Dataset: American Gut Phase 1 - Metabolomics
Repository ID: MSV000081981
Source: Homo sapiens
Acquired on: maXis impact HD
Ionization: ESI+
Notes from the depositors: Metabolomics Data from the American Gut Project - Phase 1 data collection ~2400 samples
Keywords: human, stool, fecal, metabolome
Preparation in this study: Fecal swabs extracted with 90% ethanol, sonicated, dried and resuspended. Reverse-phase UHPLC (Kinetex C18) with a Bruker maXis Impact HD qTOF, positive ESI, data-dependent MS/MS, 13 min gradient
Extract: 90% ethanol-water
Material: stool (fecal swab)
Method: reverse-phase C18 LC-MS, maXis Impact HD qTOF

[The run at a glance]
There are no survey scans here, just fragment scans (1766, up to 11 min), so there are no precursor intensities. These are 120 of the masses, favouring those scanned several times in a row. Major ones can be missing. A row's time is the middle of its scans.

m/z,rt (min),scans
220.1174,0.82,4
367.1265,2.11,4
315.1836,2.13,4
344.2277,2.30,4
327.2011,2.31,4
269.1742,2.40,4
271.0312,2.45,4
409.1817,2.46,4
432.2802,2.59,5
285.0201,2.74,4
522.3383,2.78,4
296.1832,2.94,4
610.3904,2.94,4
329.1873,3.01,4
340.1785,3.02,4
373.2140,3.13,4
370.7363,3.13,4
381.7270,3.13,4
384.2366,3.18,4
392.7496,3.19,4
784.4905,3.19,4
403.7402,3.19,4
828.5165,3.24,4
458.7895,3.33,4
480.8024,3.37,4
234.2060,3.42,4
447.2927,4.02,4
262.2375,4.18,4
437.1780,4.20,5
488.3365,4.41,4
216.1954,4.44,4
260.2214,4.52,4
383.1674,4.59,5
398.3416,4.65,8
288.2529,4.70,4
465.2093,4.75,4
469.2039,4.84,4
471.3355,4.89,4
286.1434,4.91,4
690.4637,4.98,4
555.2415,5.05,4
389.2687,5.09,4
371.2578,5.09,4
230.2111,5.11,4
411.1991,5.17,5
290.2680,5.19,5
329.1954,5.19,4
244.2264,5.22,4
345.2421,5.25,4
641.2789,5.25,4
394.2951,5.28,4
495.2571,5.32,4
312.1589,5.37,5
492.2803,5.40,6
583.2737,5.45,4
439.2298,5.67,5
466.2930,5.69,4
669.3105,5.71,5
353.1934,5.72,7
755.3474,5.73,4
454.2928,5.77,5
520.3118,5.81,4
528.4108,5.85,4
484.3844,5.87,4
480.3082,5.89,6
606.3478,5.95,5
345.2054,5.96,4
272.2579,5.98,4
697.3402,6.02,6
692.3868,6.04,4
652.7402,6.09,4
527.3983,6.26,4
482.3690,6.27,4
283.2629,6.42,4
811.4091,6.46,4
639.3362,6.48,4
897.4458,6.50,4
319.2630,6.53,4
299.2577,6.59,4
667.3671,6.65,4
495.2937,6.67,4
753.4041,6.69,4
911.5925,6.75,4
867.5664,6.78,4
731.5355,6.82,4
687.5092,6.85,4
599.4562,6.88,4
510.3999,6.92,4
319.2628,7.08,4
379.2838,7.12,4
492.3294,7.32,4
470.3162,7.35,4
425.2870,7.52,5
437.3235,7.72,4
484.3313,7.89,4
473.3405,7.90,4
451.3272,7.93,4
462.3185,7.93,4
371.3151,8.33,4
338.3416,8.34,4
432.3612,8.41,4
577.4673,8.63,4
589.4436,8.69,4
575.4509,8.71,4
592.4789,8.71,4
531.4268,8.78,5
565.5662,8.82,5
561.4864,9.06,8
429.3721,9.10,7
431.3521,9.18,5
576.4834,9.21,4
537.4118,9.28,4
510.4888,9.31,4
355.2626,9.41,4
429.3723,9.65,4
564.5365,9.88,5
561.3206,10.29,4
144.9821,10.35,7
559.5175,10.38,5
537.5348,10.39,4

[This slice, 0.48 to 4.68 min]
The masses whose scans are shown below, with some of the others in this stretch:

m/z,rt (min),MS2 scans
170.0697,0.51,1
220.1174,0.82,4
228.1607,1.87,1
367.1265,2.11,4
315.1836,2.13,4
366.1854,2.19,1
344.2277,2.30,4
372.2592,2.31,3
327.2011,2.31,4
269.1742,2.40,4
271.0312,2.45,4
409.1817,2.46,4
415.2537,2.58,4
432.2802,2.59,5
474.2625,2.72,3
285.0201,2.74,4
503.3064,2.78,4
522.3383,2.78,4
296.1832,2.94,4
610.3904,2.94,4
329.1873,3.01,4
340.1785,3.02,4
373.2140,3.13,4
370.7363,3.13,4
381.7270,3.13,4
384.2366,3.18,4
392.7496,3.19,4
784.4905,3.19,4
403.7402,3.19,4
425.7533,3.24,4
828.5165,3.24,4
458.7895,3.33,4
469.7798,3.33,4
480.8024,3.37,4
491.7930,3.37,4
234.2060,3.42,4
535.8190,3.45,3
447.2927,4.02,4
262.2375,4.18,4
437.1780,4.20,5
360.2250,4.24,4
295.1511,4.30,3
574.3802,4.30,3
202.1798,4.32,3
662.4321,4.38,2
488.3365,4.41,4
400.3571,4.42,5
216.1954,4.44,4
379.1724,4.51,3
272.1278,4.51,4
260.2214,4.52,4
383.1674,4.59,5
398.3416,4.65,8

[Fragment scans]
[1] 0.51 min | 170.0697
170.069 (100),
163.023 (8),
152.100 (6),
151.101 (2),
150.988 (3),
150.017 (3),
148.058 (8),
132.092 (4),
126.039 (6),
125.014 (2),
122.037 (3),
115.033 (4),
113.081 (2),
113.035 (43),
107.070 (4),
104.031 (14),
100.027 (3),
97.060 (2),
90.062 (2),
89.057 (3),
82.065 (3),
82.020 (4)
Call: By mass alone: 107.070 C4H11O3+.

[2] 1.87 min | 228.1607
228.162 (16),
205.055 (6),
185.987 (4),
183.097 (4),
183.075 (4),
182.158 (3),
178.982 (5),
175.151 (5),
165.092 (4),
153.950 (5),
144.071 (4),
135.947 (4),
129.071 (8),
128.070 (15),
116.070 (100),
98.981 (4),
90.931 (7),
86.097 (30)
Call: Composition C12H22NO3+; not identified further. This scan alone may not settle the call. Confidence 0.92.
Annotated peaks:
  m/z 86.097 C5H12N+
  m/z 116.070 C5H10NO2+
  m/z 128.070 C6H10NO2+
  m/z 228.162 C12H22NO3+ (precursor)

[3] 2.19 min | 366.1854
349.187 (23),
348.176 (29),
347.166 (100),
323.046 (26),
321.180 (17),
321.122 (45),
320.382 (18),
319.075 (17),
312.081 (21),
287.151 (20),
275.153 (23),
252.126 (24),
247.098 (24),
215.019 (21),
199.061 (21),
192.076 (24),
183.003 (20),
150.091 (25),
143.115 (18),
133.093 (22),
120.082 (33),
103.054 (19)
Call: By mass alone: 103.054 C8H7+.

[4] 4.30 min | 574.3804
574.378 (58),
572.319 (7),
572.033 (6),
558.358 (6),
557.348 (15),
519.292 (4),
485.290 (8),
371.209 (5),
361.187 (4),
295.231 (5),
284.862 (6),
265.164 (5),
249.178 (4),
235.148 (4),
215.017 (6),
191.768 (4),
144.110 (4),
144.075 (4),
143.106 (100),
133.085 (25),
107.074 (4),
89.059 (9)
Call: Best ion formula, uncertain: C26H56NO12+. Confidence 0.88.
Annotated peaks:
  m/z 89.059 C4H9O2+
  m/z 143.106 C8H15O2+
  m/z 215.017 C8H7O7+
  m/z 265.164 C12H25O6+
  m/z 574.378 C26H56NO12+ (precursor)

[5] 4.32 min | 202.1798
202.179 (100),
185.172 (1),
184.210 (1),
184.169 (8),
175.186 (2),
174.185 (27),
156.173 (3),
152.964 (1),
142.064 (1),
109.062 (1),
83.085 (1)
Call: Likely formula C11H23NO2 ([M+H]+, ion C11H24NO2+). This scan alone may not settle the call. Confidence 0.83.
Annotated peaks:
  m/z 174.185 C10H24NO+ (loss of CO)
  m/z 184.169 C11H22NO+ (loss of H2O)
  m/z 202.179 C11H24NO2+ (precursor)

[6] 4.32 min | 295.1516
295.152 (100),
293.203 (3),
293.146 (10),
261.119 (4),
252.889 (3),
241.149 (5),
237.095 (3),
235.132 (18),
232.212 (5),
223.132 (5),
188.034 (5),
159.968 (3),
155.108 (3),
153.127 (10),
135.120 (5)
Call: Best ion formula, uncertain: C14H24NaO5+. This scan alone may not settle the call.

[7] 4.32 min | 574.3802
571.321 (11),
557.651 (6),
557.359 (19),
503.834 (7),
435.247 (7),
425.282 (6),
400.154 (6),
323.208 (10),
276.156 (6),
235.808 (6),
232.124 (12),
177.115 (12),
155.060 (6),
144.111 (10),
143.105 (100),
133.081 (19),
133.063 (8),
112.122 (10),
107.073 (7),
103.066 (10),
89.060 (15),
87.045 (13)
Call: Best ion formula, uncertain: C26H56NO12+.

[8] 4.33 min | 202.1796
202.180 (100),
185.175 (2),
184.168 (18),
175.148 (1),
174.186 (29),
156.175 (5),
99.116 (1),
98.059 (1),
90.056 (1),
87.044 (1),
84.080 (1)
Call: Likely formula C11H23NO2 ([M+H]+, ion C11H24NO2+). This scan alone may not settle the call. Confidence 0.80.
Annotated peaks:
  m/z 156.175 C10H22N+ (loss of CH2O2)
  m/z 174.186 C10H24NO+ (loss of CO)
  m/z 202.180 C11H24NO2+ (precursor)

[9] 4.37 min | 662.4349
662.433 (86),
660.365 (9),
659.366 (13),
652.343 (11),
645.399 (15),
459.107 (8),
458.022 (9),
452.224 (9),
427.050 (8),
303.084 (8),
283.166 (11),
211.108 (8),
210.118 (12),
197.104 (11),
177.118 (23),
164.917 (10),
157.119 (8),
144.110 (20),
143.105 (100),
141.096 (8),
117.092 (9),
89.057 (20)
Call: Composition C30H64NO14+; not identified further. This scan alone may not settle the call.

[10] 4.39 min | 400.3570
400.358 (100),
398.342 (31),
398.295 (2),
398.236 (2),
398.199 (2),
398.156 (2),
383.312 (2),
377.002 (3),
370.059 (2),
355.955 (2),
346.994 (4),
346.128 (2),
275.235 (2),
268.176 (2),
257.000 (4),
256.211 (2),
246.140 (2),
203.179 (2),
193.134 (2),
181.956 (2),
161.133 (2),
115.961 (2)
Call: Composition C27H46NO+; not identified further. This scan alone may not settle the call.

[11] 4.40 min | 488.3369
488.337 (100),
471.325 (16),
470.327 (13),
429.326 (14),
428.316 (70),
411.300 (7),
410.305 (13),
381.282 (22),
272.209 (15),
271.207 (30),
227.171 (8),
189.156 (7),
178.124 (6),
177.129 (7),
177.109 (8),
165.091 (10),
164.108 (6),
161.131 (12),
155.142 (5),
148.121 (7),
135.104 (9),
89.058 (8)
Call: Composition C29H46NO5+; not identified further.

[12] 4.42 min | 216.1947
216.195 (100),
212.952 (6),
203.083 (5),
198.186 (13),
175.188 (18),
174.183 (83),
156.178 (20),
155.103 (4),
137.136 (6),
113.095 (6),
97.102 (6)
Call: Composition C12H26NO2+; not identified further. This scan alone may not settle the call. Much of the strong signal is not assigned to this ion.

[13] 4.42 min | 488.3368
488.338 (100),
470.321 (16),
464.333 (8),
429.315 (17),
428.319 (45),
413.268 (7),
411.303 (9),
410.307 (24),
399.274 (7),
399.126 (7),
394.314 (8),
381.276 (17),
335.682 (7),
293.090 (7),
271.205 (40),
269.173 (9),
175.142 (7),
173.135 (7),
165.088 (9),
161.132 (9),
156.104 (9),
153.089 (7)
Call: Best ion formula, uncertain: C29H46NO5+.

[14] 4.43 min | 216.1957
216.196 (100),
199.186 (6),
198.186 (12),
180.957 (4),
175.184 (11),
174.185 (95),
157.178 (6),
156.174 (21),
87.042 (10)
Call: Likely formula C12H25NO2 ([M+H]+, ion C12H26NO2+). This scan alone may not settle the call. Confidence 0.92.
Ranked candidates for C12H25NO2 [M+H]+:
  CC(=O)NCCCCCCCCCCO (in silico) 13%
  CCCCCCCCN(CCO)C(C)=O (in silico) 4%
  other 83%
Annotated peaks:
  m/z 156.174 C10H22N+ (loss of C2H4O2)
  m/z 174.185 C10H24NO+ (loss of C2H2O)
  m/z 216.196 C12H26NO2+ (precursor)

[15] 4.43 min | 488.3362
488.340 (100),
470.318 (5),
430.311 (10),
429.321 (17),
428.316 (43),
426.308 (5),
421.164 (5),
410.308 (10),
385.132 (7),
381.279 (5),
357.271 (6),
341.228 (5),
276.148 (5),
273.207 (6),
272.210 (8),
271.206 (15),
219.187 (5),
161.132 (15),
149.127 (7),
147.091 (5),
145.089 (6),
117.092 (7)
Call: Neutral losses: C2H4O2 to 428.316. By mass alone: 161.132 C12H17+, 149.127 C6H17N2O2+, 147.091 C9H11N2+.

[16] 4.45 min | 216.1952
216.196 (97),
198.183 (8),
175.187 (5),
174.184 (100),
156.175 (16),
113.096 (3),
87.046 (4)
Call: Composition C12H26NO2+; not identified further. This scan alone may not settle the call.

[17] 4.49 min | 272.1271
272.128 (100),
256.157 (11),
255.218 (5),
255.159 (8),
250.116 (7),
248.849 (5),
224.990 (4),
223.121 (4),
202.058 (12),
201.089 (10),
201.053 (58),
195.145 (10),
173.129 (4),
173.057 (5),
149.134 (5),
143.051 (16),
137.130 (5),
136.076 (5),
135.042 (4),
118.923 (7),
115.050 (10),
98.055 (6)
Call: Composition C16H18NO3+; not identified further.

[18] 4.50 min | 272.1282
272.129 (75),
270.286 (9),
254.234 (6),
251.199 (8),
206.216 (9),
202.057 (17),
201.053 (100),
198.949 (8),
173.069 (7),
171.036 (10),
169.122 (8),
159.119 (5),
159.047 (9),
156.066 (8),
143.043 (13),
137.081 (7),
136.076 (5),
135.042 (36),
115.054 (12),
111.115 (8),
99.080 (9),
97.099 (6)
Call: Composition C16H18NO3+; not identified further. Much of the strong signal is not assigned to this ion.

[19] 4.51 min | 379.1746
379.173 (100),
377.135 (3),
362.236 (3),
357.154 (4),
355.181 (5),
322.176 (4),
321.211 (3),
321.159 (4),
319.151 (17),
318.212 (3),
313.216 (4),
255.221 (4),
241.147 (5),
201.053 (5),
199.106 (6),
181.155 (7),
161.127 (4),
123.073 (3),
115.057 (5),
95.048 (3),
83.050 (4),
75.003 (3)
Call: Best ion formula, uncertain: C20H27O7+.

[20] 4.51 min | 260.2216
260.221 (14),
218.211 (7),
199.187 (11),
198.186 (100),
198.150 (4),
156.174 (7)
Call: Tentatively N-[2-(2-hydroxyethoxy)ethyl]-N-octylacetamide, CCCCCCCCN(CCOCCO)C(C)=O or a related isomer (C14H29NO3, [M+H]+). Confidence 0.50.
Ranked candidates for C14H29NO3 [M+H]+:
  N-[2-(2-hydroxyethoxy)ethyl]-N-octylacetamide, CCCCCCCCN(CCOCCO)C(C)=O 41%
  other 59%
Annotated peaks:
  m/z 156.174 C10H22N+
  m/z 198.186 C12H24NO+ (loss of C2H6O2)
  m/z 218.211 C12H28NO2+ (loss of C2H2O)
  m/z 260.221 C14H30NO3+ (precursor)

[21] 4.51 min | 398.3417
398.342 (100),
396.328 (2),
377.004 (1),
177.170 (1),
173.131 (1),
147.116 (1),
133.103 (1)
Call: Best ion formula, uncertain: C27H44NO+.

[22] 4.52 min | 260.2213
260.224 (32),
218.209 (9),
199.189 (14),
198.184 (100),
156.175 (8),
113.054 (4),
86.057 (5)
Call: Best ion formula, uncertain: C14H30NO3+. This scan alone may not settle the call.

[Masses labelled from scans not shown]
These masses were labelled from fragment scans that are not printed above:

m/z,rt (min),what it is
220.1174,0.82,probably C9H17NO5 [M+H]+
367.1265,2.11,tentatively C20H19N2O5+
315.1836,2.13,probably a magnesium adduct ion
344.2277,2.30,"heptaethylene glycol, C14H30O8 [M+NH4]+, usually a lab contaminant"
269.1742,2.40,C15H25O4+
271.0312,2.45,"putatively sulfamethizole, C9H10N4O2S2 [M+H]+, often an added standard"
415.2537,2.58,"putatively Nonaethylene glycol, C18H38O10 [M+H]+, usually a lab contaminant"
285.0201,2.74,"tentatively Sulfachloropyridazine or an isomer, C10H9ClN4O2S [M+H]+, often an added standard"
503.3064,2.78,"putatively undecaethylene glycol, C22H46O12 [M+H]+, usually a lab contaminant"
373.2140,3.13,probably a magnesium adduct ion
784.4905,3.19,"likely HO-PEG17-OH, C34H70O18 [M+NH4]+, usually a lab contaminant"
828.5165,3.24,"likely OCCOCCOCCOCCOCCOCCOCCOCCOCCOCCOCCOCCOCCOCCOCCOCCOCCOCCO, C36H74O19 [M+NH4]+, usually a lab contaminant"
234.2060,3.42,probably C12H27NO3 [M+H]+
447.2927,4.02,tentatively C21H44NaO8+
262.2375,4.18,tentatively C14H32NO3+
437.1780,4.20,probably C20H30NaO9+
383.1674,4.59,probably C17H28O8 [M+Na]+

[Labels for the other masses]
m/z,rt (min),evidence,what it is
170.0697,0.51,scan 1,unassigned
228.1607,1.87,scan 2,probably C12H22NO3+
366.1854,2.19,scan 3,unassigned
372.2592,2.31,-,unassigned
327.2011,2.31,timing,"probably [M+H]+ of the molecule that gives 344.2277 (heptaethylene glycol), usually a lab contaminant"
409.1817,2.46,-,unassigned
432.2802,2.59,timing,"probably [M+NH4]+ of the molecule that gives 415.2537 (putatively Nonaethylene glycol), usually a lab contaminant"
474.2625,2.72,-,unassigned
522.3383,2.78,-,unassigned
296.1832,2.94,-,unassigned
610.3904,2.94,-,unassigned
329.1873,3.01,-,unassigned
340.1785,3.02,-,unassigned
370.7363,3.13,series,"probably an ethoxylated polymer, one of a series with steps of C2H4O"
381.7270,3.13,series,"probably an ethoxylated polymer, one of a series with steps of C2H4O"
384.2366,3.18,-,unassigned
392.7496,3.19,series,"probably an ethoxylated polymer, one of a series with steps of C2H4O"
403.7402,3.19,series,"probably an ethoxylated polymer, one of a series with steps of C2H4O"
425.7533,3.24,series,"probably an ethoxylated polymer, one of a series with steps of C2H4O"
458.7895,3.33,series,"probably an ethoxylated polymer, one of a series with steps of C2H4O"
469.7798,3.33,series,"probably an ethoxylated polymer, one of a series with steps of C2H4O"
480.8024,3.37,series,"probably an ethoxylated polymer, one of a series with steps of C2H4O"
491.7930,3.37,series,"probably an ethoxylated polymer, one of a series with steps of C2H4O"
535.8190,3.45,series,"probably an ethoxylated polymer, one of a series with steps of C2H4O"
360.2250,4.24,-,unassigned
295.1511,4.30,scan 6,tentatively C14H24NaO5+
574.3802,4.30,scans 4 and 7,tentatively C26H56NO12+
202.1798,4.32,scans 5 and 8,probably C11H23NO2 [M+H]+
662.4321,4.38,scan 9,probably C30H64NO14+
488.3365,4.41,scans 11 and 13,probably C29H46NO5+
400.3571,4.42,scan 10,probably C27H46NO+
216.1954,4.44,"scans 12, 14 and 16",probably C12H25NO2 [M+H]+
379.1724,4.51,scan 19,tentatively C20H27O7+
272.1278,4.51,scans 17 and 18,probably C16H18NO3+
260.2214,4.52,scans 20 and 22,"tentatively N-[2-(2-hydroxyethoxy)ethyl]-N-octylacetamide or an isomer, C14H29NO3 [M+H]+, usually a lab contaminant"
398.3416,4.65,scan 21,tentatively C27H44NO+

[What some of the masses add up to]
- At 2.30 min, 2 masses probably come from one molecule, heptaethylene glycol (C14H30O8), usually a lab contaminant: 344.2277 [M+NH4]+ and 327.2011 [M+H]+.
- At 2.58 min, 2 masses probably come from one molecule, putatively Nonaethylene glycol (C18H38O10), usually a lab contaminant: 415.2537 [M+H]+ and 432.2802 [M+NH4]+.